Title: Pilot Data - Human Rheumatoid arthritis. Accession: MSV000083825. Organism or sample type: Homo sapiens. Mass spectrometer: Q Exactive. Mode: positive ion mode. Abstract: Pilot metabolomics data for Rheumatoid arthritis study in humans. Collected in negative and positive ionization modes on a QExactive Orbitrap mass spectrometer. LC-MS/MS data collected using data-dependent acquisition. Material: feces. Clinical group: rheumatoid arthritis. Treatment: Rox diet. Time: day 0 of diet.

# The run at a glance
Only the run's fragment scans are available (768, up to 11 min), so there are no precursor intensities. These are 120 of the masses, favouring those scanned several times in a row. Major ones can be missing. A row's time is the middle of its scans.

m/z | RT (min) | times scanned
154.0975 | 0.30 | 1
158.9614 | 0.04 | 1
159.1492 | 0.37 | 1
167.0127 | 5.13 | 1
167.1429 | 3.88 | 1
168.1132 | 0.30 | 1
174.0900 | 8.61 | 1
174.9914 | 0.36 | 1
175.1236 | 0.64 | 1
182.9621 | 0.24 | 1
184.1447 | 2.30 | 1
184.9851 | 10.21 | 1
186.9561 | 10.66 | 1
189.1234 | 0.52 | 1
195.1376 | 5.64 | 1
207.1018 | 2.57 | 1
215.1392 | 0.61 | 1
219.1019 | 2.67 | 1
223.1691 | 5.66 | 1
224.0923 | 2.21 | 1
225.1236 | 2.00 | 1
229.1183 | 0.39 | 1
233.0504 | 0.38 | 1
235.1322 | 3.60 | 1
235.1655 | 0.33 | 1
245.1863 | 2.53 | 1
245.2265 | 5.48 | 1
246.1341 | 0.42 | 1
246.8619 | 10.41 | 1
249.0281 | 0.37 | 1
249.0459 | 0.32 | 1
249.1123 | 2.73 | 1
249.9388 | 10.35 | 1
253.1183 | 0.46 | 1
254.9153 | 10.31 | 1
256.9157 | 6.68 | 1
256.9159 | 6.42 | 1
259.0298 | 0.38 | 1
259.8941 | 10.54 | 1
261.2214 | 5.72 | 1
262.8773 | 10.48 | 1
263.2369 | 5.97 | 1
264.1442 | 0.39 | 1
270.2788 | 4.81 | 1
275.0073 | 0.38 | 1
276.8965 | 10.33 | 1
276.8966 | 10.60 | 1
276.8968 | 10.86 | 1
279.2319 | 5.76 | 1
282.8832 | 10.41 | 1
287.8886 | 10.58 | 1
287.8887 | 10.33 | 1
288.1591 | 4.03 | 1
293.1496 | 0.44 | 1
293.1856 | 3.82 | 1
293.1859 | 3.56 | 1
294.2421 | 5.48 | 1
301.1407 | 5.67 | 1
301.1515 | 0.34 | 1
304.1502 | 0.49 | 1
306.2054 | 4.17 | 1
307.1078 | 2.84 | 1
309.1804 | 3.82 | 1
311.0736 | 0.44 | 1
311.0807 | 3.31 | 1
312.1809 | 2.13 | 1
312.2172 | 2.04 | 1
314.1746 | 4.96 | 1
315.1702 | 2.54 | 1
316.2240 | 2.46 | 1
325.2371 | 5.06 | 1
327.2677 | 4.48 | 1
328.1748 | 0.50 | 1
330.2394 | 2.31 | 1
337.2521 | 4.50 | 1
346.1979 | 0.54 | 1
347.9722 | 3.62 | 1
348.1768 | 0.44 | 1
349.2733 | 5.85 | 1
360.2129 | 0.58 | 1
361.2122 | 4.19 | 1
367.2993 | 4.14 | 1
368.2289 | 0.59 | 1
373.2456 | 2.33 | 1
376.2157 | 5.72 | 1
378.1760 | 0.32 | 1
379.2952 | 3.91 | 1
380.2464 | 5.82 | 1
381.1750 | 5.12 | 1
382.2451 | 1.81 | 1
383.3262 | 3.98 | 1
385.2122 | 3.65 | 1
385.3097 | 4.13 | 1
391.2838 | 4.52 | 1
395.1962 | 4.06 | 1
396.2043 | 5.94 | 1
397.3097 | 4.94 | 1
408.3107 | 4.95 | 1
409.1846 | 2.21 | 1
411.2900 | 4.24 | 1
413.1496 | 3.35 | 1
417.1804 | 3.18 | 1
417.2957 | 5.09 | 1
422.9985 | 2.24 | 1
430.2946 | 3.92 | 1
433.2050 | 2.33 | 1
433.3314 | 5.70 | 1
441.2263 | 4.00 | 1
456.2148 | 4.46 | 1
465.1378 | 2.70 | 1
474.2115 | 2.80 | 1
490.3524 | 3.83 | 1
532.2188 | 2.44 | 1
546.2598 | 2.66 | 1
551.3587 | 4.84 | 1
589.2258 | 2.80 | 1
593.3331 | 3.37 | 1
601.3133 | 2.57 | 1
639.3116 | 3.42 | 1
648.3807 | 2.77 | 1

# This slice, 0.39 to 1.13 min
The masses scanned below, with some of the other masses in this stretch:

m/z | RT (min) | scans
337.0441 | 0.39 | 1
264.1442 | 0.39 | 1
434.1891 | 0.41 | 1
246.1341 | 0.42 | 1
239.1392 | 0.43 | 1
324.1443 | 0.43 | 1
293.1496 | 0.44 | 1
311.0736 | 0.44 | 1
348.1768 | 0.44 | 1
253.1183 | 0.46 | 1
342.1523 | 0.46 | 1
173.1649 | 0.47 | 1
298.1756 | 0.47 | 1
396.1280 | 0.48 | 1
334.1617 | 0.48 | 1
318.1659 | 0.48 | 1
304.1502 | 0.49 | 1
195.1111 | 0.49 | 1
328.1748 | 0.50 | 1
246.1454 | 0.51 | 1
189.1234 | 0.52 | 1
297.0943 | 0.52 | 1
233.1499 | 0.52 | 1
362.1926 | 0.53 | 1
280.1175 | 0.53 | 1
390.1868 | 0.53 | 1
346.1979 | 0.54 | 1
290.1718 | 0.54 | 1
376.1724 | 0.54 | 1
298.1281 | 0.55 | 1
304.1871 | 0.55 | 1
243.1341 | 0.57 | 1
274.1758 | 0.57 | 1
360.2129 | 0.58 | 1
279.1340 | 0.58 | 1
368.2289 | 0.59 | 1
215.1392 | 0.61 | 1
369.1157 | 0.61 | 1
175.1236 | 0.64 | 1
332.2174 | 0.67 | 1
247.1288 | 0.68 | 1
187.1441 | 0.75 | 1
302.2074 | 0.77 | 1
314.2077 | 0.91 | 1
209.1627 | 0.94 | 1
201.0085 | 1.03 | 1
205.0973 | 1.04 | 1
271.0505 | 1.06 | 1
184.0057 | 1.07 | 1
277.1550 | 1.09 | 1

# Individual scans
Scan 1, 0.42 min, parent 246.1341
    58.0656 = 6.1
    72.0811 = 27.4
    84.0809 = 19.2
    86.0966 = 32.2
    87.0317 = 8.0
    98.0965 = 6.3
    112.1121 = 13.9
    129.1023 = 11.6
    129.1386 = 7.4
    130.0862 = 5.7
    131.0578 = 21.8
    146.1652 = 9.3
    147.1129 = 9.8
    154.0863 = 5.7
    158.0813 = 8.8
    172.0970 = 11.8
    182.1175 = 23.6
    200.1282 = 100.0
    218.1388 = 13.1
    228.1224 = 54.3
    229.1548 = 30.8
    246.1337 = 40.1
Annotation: The ion is C11H20NO5+. Estimated probability 1.00. Likely class: Carboxylic acids and derivatives.
Peak assignments: 58.0656 C3H8N+; 72.0811 C4H10N+; 84.0809 C5H10N+; 86.0966 C5H12N+; 98.0965 C6H12N+; 112.1121 C7H14N+; 130.0862 C6H12NO2+; 154.0863 C8H12NO2+; 158.0813 C7H12NO3+; 172.0970 C8H14NO3+; 182.1175 C10H16NO2+; 200.1282 C10H18NO3+; 218.1388 C10H20NO4+; 228.1224 C11H18NO4+; 246.1337 C11H20NO5+ precursor

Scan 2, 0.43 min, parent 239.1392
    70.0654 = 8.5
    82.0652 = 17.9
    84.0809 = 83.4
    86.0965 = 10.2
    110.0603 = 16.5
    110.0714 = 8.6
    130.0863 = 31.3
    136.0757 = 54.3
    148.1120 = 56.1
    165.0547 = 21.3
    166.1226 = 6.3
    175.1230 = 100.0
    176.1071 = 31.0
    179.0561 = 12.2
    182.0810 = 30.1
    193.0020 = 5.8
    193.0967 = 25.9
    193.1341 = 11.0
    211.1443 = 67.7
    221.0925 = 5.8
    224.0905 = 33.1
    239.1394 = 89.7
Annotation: Ion formula probably C12H19N2O3+. Estimated probability 0.78.
Peak assignments: 70.0654 C4H8N+; 82.0652 C5H8N+; 84.0809 C5H10N+; 86.0965 C5H12N+; 110.0603 C6H8NO+; 130.0863 C6H12NO2+; 136.0757 C8H10NO+; 148.1120 C10H14N+; 165.0547 C9H9O3+; 166.1226 C10H16NO+; 175.1230 C11H15N2+; 176.1071 C11H14NO+; 182.0810 C9H12NO3+; 193.0967 C10H13N2O2+; 193.1341 C11H17N2O+; 211.1443 C11H19N2O2+; 239.1394 C12H19N2O3+ precursor

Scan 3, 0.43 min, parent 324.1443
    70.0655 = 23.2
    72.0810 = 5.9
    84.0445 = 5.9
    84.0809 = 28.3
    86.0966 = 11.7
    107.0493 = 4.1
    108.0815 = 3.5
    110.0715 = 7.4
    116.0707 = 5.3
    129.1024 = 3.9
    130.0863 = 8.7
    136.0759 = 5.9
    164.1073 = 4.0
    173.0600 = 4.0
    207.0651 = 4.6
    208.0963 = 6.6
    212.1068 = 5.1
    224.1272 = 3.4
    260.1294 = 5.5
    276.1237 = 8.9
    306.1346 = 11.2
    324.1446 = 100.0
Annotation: Ion formula probably C16H22NO6+. Estimated probability 0.54.
Peak assignments: 70.0655 C4H8N+; 72.0810 C4H10N+; 84.0445 C4H6NO+; 84.0809 C5H10N+; 86.0966 C5H12N+; 107.0493 C7H7O+; 108.0815 C7H10N+; 116.0707 C5H10NO2+; 130.0863 C6H12NO2+; 136.0759 C8H10NO+; 164.1073 C10H14NO+; 173.0600 C11H9O2+; 207.0651 C11H11O4+; 208.0963 C11H14NO3+; 212.1068 C14H14NO+; 276.1237 C15H18NO4+; 306.1346 C16H20NO5+; 324.1446 C16H22NO6+ precursor

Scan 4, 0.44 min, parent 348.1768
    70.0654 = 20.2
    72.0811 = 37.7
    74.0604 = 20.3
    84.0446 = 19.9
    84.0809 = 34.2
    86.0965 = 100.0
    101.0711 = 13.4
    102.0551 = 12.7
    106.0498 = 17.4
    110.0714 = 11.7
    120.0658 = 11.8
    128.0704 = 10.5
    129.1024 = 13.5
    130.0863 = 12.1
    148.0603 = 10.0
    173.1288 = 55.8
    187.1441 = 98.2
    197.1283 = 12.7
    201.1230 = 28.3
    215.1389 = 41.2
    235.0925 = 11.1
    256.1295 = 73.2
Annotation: Ion C14H26N3O7+, likely [M+H]+ of C14H25N3O7; structure open. Estimated probability 0.96.
Structure candidates for C14H25N3O7 [M+H]+, most likely first: Ile-Thr-Asp, CCC(C)C(N)C(=O)NC(C(=O)NC(CC(=O)O)C(=O)O)C(C)O, p=10%; Leu-Thr-Asp, CC(C)CC(N)C(=O)NC(C(=O)NC(CC(=O)O)C(=O)O)C(C)O, p=7%; none of these, p=83%
Peak assignments: 70.0654 C4H8N+; 72.0811 C4H10N+; 74.0604 C3H8NO+; 84.0446 C4H6NO+; 84.0809 C5H10N+; 86.0965 C5H12N+; 101.0711 C4H9N2O+; 102.0551 C4H8NO2+; 106.0498 C3H8NO3+; 110.0714 C5H8N3+; 120.0658 C4H10NO3+; 128.0704 C6H10NO2+; 129.1024 C6H13N2O+; 130.0863 C6H12NO2+; 148.0603 C5H10NO4+; 173.1288 C8H17N2O2+; 187.1441 C9H19N2O2+; 197.1283 C10H17N2O2+; 201.1230 C9H17N2O3+; 215.1389 C10H19N2O3+; 235.0925 C8H15N2O6+; 256.1295 C11H18N3O4+

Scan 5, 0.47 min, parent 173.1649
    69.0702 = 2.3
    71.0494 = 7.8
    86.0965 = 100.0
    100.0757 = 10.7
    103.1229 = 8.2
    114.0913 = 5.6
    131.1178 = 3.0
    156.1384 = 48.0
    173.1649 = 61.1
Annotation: Ion C9H21N2O+, likely [M+H]+ of C9H20N2O; structure open. Estimated probability 0.99.
Structure candidates for C9H20N2O [M+H]+, most likely first: N-(5-aminopentyl)butanamide, CCCC(=O)NCCCCCN (in silico), p=11%; N-(5-aminopentyl)-2-methylpropanamide, CC(C)C(=O)NCCCCCN, p=5%; none of these, p=84%
Peak assignments: 71.0494 C4H7O+; 86.0965 C5H12N+; 100.0757 C5H10NO+; 103.1229 C5H15N2+; 114.0913 C6H12NO+; 156.1384 C9H18NO+; 173.1649 C9H21N2O+ precursor

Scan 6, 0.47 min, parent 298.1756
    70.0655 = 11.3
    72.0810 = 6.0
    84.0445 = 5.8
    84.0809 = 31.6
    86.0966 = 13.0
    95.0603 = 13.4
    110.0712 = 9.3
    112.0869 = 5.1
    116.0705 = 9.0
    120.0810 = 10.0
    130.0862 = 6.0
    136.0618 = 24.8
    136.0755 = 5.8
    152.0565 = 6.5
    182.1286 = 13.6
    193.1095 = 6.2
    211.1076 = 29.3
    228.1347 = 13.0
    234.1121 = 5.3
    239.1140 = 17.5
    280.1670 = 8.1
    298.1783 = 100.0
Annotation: Fragments with one fitting formula: 136.0755 C8H10NO+, 136.0618 C5H6N5+, 130.0862 C6H12NO2+, 120.0810 C8H10N+, 116.0705 C5H10NO2+, 112.0869 C5H10N3+, 110.0712 C5H8N3+, 95.0603 C5H7N2+, 86.0966 C5H12N+, 84.0809 C5H10N+, 84.0445 C4H6NO+, 72.0810 C4H10N+, 70.0655 C4H8N+. Often a marker: 136.0755 (tyrosine immonium), 136.0618 (protonated adenine), 120.0810 (phenylalanine immonium); isomers are possible.

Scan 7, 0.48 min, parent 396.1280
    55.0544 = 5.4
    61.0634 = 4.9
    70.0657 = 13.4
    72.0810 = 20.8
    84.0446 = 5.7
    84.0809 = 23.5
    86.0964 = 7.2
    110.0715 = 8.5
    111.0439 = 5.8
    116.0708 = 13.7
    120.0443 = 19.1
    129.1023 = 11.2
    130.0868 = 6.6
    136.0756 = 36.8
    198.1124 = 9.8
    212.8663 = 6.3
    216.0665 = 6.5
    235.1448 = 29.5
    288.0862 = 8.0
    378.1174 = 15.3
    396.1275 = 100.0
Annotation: Mass differences fit H2O to 378.1174. Tentative formulas, best first: C12H23N5O8P+, score 0.53; C17H19N5NaO5+, score 0.18. Top candidate: [M+H]+ of C12H22N5O8P. Assuming C12H23N5O8P+: peaks explained: 378.1174 C12H21N5O7P+, 288.0862 C9H15N5O4P+, 130.0868 C6H12NO2+, 129.1023 C6H13N2O+, 116.0708 C5H10NO2+, 111.0439 C6H7O2+, 110.0715 C5H8N3+, 86.0964 C5H12N+, 84.0809 C5H10N+, 84.0446 C4H6NO+, 72.0810 C4H10N+, 70.0657 C4H8N+, 55.0544 C4H7+.

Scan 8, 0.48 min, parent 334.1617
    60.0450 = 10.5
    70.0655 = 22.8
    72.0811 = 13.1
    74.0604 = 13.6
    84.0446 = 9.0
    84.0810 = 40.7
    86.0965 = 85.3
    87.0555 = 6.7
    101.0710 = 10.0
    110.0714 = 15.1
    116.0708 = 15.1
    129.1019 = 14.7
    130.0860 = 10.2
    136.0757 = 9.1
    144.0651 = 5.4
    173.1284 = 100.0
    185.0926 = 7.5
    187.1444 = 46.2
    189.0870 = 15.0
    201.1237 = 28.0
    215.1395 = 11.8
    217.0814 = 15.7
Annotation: Ion C13H24N3O7+, likely [M+H]+ of C13H23N3O7; structure open. Estimated probability 0.96.
Peak assignments: 60.0450 C2H6NO+; 70.0655 C4H8N+; 72.0811 C4H10N+; 74.0604 C3H8NO+; 84.0446 C4H6NO+; 84.0810 C5H10N+; 86.0965 C5H12N+; 87.0555 C3H7N2O+; 101.0710 C4H9N2O+; 110.0714 C5H8N3+; 116.0708 C5H10NO2+; 129.1019 C6H13N2O+; 130.0860 C6H12NO2+; 136.0757 C8H10NO+; 144.0651 C6H10NO3+; 173.1284 C8H17N2O2+; 185.0926 C8H13N2O3+; 187.1444 C9H19N2O2+; 189.0870 C7H13N2O4+; 201.1237 C9H17N2O3+; 215.1395 C10H19N2O3+; 217.0814 C8H13N2O5+

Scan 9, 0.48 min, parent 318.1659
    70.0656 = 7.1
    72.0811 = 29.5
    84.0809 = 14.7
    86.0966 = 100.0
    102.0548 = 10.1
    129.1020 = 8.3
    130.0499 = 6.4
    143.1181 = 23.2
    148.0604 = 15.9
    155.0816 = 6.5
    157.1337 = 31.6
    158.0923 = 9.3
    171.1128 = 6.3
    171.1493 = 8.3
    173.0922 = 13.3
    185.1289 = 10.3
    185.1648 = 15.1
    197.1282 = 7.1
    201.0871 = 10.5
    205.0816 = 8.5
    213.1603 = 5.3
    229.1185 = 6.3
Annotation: Ion C13H24N3O6+, likely [M+H]+ of C13H23N3O6; structure open. Estimated probability 0.97.
Peak assignments: 70.0656 C4H8N+; 72.0811 C4H10N+; 84.0809 C5H10N+; 86.0966 C5H12N+; 102.0548 C4H8NO2+; 129.1020 C6H13N2O+; 130.0499 C5H8NO3+; 143.1181 C7H15N2O+; 148.0604 C5H10NO4+; 155.0816 C7H11N2O2+; 157.1337 C8H17N2O+; 158.0923 C6H12N3O2+; 171.1128 C8H15N2O2+; 171.1493 C9H19N2O+; 173.0922 C7H13N2O3+; 185.1289 C9H17N2O2+; 185.1648 C10H21N2O+; 197.1282 C10H17N2O2+; 201.0871 C8H13N2O4+; 205.0816 C7H13N2O5+; 213.1603 C11H21N2O2+; 229.1185 C10H17N2O4+

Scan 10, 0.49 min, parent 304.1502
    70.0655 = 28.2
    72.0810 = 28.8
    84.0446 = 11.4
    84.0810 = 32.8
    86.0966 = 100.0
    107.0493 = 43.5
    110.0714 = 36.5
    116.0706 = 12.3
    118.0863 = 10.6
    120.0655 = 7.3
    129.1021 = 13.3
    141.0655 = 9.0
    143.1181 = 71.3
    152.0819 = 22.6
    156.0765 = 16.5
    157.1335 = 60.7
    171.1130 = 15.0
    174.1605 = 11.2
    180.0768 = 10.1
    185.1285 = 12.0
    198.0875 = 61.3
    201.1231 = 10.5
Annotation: Ion C12H22N3O6+, likely [M+H]+ of C12H21N3O6; structure open. Estimated probability 0.86.
Peak assignments: 70.0655 C4H8N+; 72.0810 C4H10N+; 84.0446 C4H6NO+; 84.0810 C5H10N+; 86.0966 C5H12N+; 107.0493 C7H7O+; 110.0714 C5H8N3+; 116.0706 C5H10NO2+; 118.0863 C5H12NO2+; 120.0655 C4H10NO3+; 129.1021 C6H13N2O+; 141.0655 C6H9N2O2+; 143.1181 C7H15N2O+; 152.0819 C7H10N3O+; 156.0765 C6H10N3O2+; 157.1335 C8H17N2O+; 171.1130 C8H15N2O2+; 174.1605 C8H20N3O+; 185.1285 C9H17N2O2+; 198.0875 C8H12N3O3+; 201.1231 C9H17N2O3+

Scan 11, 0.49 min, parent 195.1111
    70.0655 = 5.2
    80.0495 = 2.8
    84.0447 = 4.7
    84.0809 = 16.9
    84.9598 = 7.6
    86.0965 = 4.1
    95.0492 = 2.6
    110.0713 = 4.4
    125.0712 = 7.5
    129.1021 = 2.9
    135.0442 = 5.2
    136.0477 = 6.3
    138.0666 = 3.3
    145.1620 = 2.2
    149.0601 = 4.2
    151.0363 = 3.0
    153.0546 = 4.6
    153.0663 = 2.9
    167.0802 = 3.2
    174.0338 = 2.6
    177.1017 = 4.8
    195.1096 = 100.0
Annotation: Mass differences fit H2O to 177.1017, C2H4 to 167.0802. Fragments with one fitting formula: 138.0666 C6H8N3O+, 129.1021 C6H13N2O+, 125.0712 C6H9N2O+, 95.0492 C6H7O+, 86.0965 C5H12N+, 84.0809 C5H10N+, 84.0447 C4H6NO+, 80.0495 C5H6N+, 70.0655 C4H8N+. Often a marker: 86.0965 (leucine or isoleucine immonium), 84.0809 (lysine or pipecolate immonium), 84.0447 (glutamate or glutamine fragment); isomers are possible.

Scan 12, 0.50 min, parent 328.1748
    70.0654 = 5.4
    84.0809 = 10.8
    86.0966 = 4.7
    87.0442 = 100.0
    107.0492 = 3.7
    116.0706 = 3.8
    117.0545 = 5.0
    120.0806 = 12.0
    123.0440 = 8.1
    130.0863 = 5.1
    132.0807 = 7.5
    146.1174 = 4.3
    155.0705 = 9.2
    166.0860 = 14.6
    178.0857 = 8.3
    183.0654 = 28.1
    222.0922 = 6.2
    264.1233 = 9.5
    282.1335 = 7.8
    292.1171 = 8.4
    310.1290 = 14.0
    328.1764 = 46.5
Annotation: The ion is C16H26NO6+. Estimated probability 0.93.
Peak assignments: 70.0654 C4H8N+; 84.0809 C5H10N+; 86.0966 C5H12N+; 87.0442 C4H7O2+; 117.0545 C5H9O3+; 120.0806 C8H10N+; 123.0440 C7H7O2+; 130.0863 C6H12NO2+; 132.0807 C9H10N+; 146.1174 C7H16NO2+; 155.0705 C8H11O3+; 166.0860 C9H12NO2+; 178.0857 C10H12NO2+; 183.0654 C9H11O4+; 264.1233 C14H18NO4+; 282.1335 C14H20NO5+; 328.1764 C16H26NO6+ precursor

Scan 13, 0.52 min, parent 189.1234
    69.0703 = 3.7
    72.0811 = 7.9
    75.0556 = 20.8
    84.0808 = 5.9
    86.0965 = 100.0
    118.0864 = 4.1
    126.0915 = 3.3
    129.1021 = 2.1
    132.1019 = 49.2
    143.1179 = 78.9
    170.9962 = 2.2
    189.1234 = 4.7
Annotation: The ion is C8H17N2O3+. Possibly formed in the source. Estimated probability 1.00.
Peak assignments: 72.0811 C4H10N+; 75.0556 C2H7N2O+; 84.0808 C5H10N+; 86.0965 C5H12N+; 118.0864 C5H12NO2+; 132.1019 C6H14NO2+; 143.1179 C7H15N2O+; 189.1234 C8H17N2O3+ precursor

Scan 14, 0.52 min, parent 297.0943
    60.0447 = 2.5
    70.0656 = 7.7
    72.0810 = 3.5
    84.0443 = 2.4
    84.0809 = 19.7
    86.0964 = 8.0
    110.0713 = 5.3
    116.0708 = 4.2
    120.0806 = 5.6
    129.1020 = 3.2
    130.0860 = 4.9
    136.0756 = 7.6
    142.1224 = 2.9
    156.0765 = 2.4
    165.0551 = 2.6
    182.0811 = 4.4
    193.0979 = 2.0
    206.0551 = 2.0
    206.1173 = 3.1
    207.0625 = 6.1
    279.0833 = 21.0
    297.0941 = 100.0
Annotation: Level 4: C10H12N6O5 | [M+H]+.
Peak assignments: 60.0447 C2H6NO+; 70.0656 C4H8N+; 72.0810 C4H10N+; 84.0443 C4H6NO+; 84.0809 C5H10N+; 110.0713 C5H8N3+; 116.0708 C5H10NO2+; 156.0765 C6H10N3O2+; 207.0625 C7H7N6O2+; 279.0833 C10H11N6O4+; 297.0941 C10H13N6O5+ precursor

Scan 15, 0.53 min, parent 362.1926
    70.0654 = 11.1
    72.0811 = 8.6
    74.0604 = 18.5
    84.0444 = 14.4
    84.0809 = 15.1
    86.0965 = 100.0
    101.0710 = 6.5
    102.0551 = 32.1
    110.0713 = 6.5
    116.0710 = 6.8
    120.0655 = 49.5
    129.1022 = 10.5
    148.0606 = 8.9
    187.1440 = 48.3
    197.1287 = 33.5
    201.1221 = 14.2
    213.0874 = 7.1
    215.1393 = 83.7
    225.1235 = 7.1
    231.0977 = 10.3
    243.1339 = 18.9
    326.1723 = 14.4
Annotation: Ion C15H28N3O7+, likely [M+H]+ of C15H27N3O7; structure open. Estimated probability 0.97.
Structure candidates for C15H27N3O7 [M+H]+, most likely first: Leu-Thr-Glu, CC(C)CC(N)C(=O)NC(C(=O)NC(CCC(=O)O)C(=O)O)C(C)O, p=12%; Ile-Thr-Glu, CCC(C)C(N)C(=O)NC(C(=O)NC(CCC(=O)O)C(=O)O)C(C)O, p=9%; none of these, p=79%
Peak assignments: 70.0654 C4H8N+; 72.0811 C4H10N+; 74.0604 C3H8NO+; 84.0444 C4H6NO+; 84.0809 C5H10N+; 86.0965 C5H12N+; 101.0710 C4H9N2O+; 102.0551 C4H8NO2+; 110.0713 C5H8N3+; 116.0710 C5H10NO2+; 120.0655 C4H10NO3+; 129.1022 C6H13N2O+; 148.0606 C5H10NO4+; 187.1440 C9H19N2O2+; 197.1287 C10H17N2O2+; 213.0874 C9H13N2O4+; 215.1393 C10H19N2O3+; 225.1235 C11H17N2O3+; 231.0977 C9H15N2O5+; 243.1339 C11H19N2O4+; 326.1723 C15H24N3O5+

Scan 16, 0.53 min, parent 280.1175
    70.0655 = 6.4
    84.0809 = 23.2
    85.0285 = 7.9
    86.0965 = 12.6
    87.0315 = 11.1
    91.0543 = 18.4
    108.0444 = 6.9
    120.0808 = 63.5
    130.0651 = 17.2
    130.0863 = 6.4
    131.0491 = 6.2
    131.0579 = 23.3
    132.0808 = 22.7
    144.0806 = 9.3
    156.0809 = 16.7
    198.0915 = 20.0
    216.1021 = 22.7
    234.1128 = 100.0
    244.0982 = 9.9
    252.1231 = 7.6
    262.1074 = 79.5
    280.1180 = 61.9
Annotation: The ion is C14H18NO5+. Estimated probability 0.99. Likely class: Carboxylic acids and derivatives.
Peak assignments: 70.0655 C4H8N+; 84.0809 C5H10N+; 85.0285 C4H5O2+; 86.0965 C5H12N+; 91.0543 C7H7+; 108.0444 C6H6NO+; 120.0808 C8H10N+; 130.0651 C9H8N+; 130.0863 C6H12NO2+; 131.0491 C9H7O+; 132.0808 C9H10N+; 144.0806 C10H10N+; 156.0809 C11H10N+; 198.0915 C13H12NO+; 216.1021 C13H14NO2+; 234.1128 C13H16NO3+; 252.1231 C13H18NO4+; 262.1074 C14H16NO4+; 280.1180 C14H18NO5+ precursor

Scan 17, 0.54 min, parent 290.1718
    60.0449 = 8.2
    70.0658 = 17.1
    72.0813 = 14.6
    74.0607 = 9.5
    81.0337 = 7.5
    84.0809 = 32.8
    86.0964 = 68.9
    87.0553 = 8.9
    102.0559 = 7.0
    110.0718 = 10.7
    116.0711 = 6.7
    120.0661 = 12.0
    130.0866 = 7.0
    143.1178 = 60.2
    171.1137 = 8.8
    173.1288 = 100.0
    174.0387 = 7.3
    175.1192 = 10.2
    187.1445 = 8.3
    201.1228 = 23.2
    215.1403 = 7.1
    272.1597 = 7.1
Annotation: Ion C12H24N3O5+, likely [M+H]+ of C12H23N3O5; structure open. Estimated probability 0.94.
Structure candidates for C12H23N3O5 [M+H]+, most likely first: Gly-Thr-Ile, CCC(C)C(NC(=O)C(NC(=O)CN)C(C)O)C(=O)O, p=8%; Ser-Ala-Ile, CCC(C)C(NC(=O)C(C)NC(=O)C(N)CO)C(=O)O, p=4%; Gly-Ile-Thr, CCC(C)C(NC(=O)CN)C(=O)NC(C(=O)O)C(C)O, p=4%; none of these, p=84%
Peak assignments: 60.0449 C2H6NO+; 70.0658 C4H8N+; 72.0813 C4H10N+; 74.0607 C3H8NO+; 81.0337 C5H5O+; 84.0809 C5H10N+; 86.0964 C5H12N+; 87.0553 C3H7N2O+; 102.0559 C4H8NO2+; 110.0718 C5H8N3+; 116.0711 C5H10NO2+; 120.0661 C4H10NO3+; 130.0866 C6H12NO2+; 143.1178 C7H15N2O+; 171.1137 C8H15N2O2+; 173.1288 C8H17N2O2+; 187.1445 C9H19N2O2+; 201.1228 C9H17N2O3+; 272.1597 C12H22N3O4+

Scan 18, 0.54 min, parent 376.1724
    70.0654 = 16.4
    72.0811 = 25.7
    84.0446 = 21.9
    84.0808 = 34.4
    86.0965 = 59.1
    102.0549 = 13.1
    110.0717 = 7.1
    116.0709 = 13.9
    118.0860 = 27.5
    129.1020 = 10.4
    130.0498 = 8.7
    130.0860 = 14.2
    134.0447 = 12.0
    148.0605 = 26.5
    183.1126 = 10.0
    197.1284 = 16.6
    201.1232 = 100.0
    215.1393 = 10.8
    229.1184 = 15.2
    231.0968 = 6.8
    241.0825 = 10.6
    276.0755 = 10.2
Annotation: Ion C15H26N3O8+, likely [M+H]+ of C15H25N3O8; structure open. Estimated probability 0.95.
Peak assignments: 70.0654 C4H8N+; 72.0811 C4H10N+; 84.0446 C4H6NO+; 84.0808 C5H10N+; 86.0965 C5H12N+; 102.0549 C4H8NO2+; 110.0717 C5H8N3+; 116.0709 C5H10NO2+; 118.0860 C5H12NO2+; 129.1020 C6H13N2O+; 130.0498 C5H8NO3+; 130.0860 C6H12NO2+; 134.0447 C4H8NO4+; 148.0605 C5H10NO4+; 183.1126 C9H15N2O2+; 197.1284 C10H17N2O2+; 201.1232 C9H17N2O3+; 215.1393 C10H19N2O3+; 229.1184 C10H17N2O4+; 231.0968 C9H15N2O5+; 241.0825 C10H13N2O5+

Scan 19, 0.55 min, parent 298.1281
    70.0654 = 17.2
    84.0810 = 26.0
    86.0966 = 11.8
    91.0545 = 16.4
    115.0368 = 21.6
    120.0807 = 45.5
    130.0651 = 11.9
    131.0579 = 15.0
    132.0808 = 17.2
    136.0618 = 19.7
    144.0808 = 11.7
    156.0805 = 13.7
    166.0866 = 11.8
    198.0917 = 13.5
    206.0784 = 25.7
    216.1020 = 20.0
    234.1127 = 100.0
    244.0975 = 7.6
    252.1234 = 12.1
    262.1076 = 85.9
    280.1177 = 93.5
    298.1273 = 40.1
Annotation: Ion C14H20NO6+, likely [M+H]+ of C14H19NO6; structure open. Estimated probability 0.94. Likely class: Carboxylic acids and derivatives.
Structure candidates for C14H19NO6 [M+H]+, most likely first: O=C(O)C(Cc1ccccc1)NCC1(O)OCC(O)C1O, p=24%; O=C(O)C(Cc1ccccc1)NCC(=O)C(O)C(O)CO, p=19%; none of these, p=57%
Peak assignments: 70.0654 C4H8N+; 84.0810 C5H10N+; 86.0966 C5H12N+; 91.0545 C7H7+; 120.0807 C8H10N+; 130.0651 C9H8N+; 132.0808 C9H10N+; 144.0808 C10H10N+; 156.0805 C11H10N+; 166.0866 C9H12NO2+; 198.0917 C13H12NO+; 216.1020 C13H14NO2+; 234.1127 C13H16NO3+; 244.0975 C14H14NO3+; 252.1234 C13H18NO4+; 262.1076 C14H16NO4+; 280.1177 C14H18NO5+; 298.1273 C14H20NO6+ precursor

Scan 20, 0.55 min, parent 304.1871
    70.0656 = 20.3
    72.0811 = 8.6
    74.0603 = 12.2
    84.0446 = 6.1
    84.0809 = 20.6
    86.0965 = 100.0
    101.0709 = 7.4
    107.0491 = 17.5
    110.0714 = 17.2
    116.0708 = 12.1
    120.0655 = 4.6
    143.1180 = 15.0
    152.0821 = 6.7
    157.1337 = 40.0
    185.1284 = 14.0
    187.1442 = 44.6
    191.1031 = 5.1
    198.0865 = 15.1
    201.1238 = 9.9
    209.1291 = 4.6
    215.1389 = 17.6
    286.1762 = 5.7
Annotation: Ion C13H26N3O5+, likely [M+H]+ of C13H25N3O5; structure open. Estimated probability 0.96. Likely class: Polypeptides.
Structure candidates for C13H25N3O5 [M+H]+, most likely first: Ile-Ala-Thr, CCC(C)C(N)C(=O)NC(C)C(=O)NC(C(=O)O)C(C)O, p=23%; Leu-Ala-Thr, CC(C)CC(N)C(=O)NC(C)C(=O)NC(C(=O)O)C(C)O, p=6%; none of these, p=71%
Peak assignments: 70.0656 C4H8N+; 72.0811 C4H10N+; 74.0603 C3H8NO+; 84.0446 C4H6NO+; 84.0809 C5H10N+; 86.0965 C5H12N+; 101.0709 C4H9N2O+; 107.0491 C7H7O+; 110.0714 C5H8N3+; 116.0708 C5H10NO2+; 120.0655 C4H10NO3+; 143.1180 C7H15N2O+; 152.0821 C7H10N3O+; 157.1337 C8H17N2O+; 185.1284 C9H17N2O2+; 187.1442 C9H19N2O2+; 191.1031 C7H15N2O4+; 201.1238 C9H17N2O3+; 209.1291 C11H17N2O2+; 215.1389 C10H19N2O3+; 286.1762 C13H24N3O4+

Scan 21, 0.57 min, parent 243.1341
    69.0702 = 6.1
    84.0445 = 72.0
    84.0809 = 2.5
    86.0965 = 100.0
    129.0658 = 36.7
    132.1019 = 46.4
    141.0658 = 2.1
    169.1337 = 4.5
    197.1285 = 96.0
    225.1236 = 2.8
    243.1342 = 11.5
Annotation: The ion is C11H19N2O4+. Estimated probability 1.00.
Peak assignments: 69.0702 C5H9+; 84.0445 C4H6NO+; 86.0965 C5H12N+; 129.0658 C5H9N2O2+; 132.1019 C6H14NO2+; 169.1337 C9H17N2O+; 197.1285 C10H17N2O2+; 243.1342 C11H19N2O4+ precursor

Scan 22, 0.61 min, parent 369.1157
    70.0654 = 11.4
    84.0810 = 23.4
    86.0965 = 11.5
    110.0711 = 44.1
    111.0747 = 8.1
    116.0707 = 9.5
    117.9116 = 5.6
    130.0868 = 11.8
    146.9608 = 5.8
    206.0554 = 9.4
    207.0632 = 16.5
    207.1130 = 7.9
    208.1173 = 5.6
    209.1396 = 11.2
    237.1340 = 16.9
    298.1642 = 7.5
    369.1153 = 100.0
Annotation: Mass differences fit C6H10O5 to 207.0632. Fragments with one fitting formula: 130.0868 C6H12NO2+, 116.0707 C5H10NO2+, 110.0711 C5H8N3+, 86.0965 C5H12N+, 84.0810 C5H10N+, 70.0654 C4H8N+. Often a marker: 110.0711 (histidine immonium), 86.0965 (leucine or isoleucine immonium), 84.0810 (lysine or pipecolate immonium); isomers are possible. Tentative formulas, best first: C13H17N6O7+, score 0.13.

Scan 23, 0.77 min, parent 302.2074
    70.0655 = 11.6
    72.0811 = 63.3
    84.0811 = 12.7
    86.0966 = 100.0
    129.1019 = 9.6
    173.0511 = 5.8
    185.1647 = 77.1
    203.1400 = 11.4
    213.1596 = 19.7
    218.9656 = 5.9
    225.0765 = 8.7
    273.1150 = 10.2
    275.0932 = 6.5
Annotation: [M+H]+ of C14H27N3O4; a weak lead is Ile-Val-Ala, CCC(C)C(N)C(=O)NC(C(=O)NC(C)C(=O)O)C(C)C or something close to it. Estimated probability 0.51.
Structure candidates for C14H27N3O4 [M+H]+, most likely first: Ile-Val-Ala, CCC(C)C(N)C(=O)NC(C(=O)NC(C)C(=O)O)C(C)C, p=24%; Val-Ile-Ala, CCC(C)C(NC(=O)C(N)C(C)C)C(=O)NC(C)C(=O)O, p=4%; Leu-Val-Ala, CC(C)CC(N)C(=O)NC(C(=O)NC(C)C(=O)O)C(C)C, p=3%; none of these, p=69%
Peak assignments: 70.0655 C4H8N+; 72.0811 C4H10N+; 84.0811 C5H10N+; 86.0966 C5H12N+; 129.1019 C6H13N2O+; 185.1647 C10H21N2O+; 203.1400 C9H19N2O3+; 213.1596 C11H21N2O2+

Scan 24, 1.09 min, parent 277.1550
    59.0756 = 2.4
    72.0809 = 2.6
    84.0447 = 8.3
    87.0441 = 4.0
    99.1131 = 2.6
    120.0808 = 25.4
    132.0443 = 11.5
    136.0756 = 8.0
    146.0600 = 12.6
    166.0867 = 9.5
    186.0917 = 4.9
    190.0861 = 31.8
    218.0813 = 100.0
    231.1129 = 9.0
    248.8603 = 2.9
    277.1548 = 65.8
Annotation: Ion formula probably C15H21N2O3+. This ion alone may not settle the call. Estimated probability 0.62.
Peak assignments: 84.0447 C4H6NO+; 120.0808 C8H10N+; 132.0443 C8H6NO+; 136.0756 C8H10NO+; 146.0600 C9H8NO+; 166.0867 C9H12NO2+; 186.0917 C12H12NO+; 190.0861 C11H12NO2+; 218.0813 C12H12NO3+; 231.1129 C13H15N2O2+; 277.1548 C15H21N2O3+ precursor

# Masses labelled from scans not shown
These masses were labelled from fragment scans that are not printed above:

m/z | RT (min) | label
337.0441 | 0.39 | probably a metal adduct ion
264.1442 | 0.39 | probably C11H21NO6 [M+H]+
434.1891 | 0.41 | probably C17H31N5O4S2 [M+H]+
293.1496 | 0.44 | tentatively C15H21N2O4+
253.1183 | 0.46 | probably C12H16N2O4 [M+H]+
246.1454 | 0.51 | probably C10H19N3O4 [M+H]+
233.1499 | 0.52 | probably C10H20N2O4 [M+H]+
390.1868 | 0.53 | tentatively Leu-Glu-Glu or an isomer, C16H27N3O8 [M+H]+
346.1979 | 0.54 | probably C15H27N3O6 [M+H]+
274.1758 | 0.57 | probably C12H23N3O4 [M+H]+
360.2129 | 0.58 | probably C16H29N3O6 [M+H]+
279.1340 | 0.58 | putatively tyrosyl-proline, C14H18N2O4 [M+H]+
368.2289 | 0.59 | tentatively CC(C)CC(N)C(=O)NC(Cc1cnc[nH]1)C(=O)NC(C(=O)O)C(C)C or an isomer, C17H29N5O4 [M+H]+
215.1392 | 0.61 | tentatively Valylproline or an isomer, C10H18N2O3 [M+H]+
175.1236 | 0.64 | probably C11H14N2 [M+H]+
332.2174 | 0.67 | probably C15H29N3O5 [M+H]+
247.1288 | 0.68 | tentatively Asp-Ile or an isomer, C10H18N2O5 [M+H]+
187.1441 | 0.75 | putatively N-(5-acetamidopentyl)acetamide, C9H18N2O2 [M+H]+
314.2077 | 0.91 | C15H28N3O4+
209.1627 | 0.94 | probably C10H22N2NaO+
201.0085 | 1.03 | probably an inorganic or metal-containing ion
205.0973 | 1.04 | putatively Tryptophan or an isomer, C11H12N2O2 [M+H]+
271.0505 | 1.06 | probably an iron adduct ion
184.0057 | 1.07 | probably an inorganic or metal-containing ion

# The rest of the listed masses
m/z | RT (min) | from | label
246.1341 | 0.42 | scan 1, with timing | probably [M+H-H2O]+ of the molecule that gives 264.1442 (C11H21NO6)
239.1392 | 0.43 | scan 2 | tentatively C12H19N2O3+
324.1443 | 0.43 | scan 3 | tentatively C16H22NO6+
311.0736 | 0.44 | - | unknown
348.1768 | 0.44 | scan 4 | probably C14H25N3O7 [M+H]+
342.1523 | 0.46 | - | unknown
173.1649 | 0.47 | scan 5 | probably C9H20N2O [M+H]+
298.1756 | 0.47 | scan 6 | unknown
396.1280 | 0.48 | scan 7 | unknown
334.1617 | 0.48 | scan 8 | probably C13H23N3O7 [M+H]+
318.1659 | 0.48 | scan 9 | probably C13H23N3O6 [M+H]+
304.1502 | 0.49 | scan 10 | probably C12H21N3O6 [M+H]+
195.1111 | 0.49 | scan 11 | unknown
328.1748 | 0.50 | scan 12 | C16H26NO6+
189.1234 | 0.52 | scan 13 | C8H17N2O3+
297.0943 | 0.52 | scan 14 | probably C10H12N6O5 [M+H]+
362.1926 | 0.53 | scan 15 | probably C15H27N3O7 [M+H]+
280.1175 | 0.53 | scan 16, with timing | probably [M+H-H2O]+ of the molecule that gives 298.1281 (C14H19NO6)
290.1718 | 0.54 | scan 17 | probably C12H23N3O5 [M+H]+
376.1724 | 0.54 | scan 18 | probably C15H25N3O8 [M+H]+
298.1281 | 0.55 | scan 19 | probably C14H19NO6 [M+H]+
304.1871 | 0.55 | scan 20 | probably C13H25N3O5 [M+H]+
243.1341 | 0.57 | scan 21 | C11H19N2O4+
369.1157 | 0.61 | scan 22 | unknown
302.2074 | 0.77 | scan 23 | tentatively Ile-Val-Ala or an isomer, C14H27N3O4 [M+H]+
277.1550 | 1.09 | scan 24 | tentatively C15H21N2O3+

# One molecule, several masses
- At 0.39 min, 2 masses probably come from one molecule, C11H21NO6: 264.1442 [M+H]+ and 246.1341 [M+H-H2O]+.
- At 0.55 min, 2 masses probably come from one molecule, C14H19NO6: 298.1281 [M+H]+ and 280.1175 [M+H-H2O]+.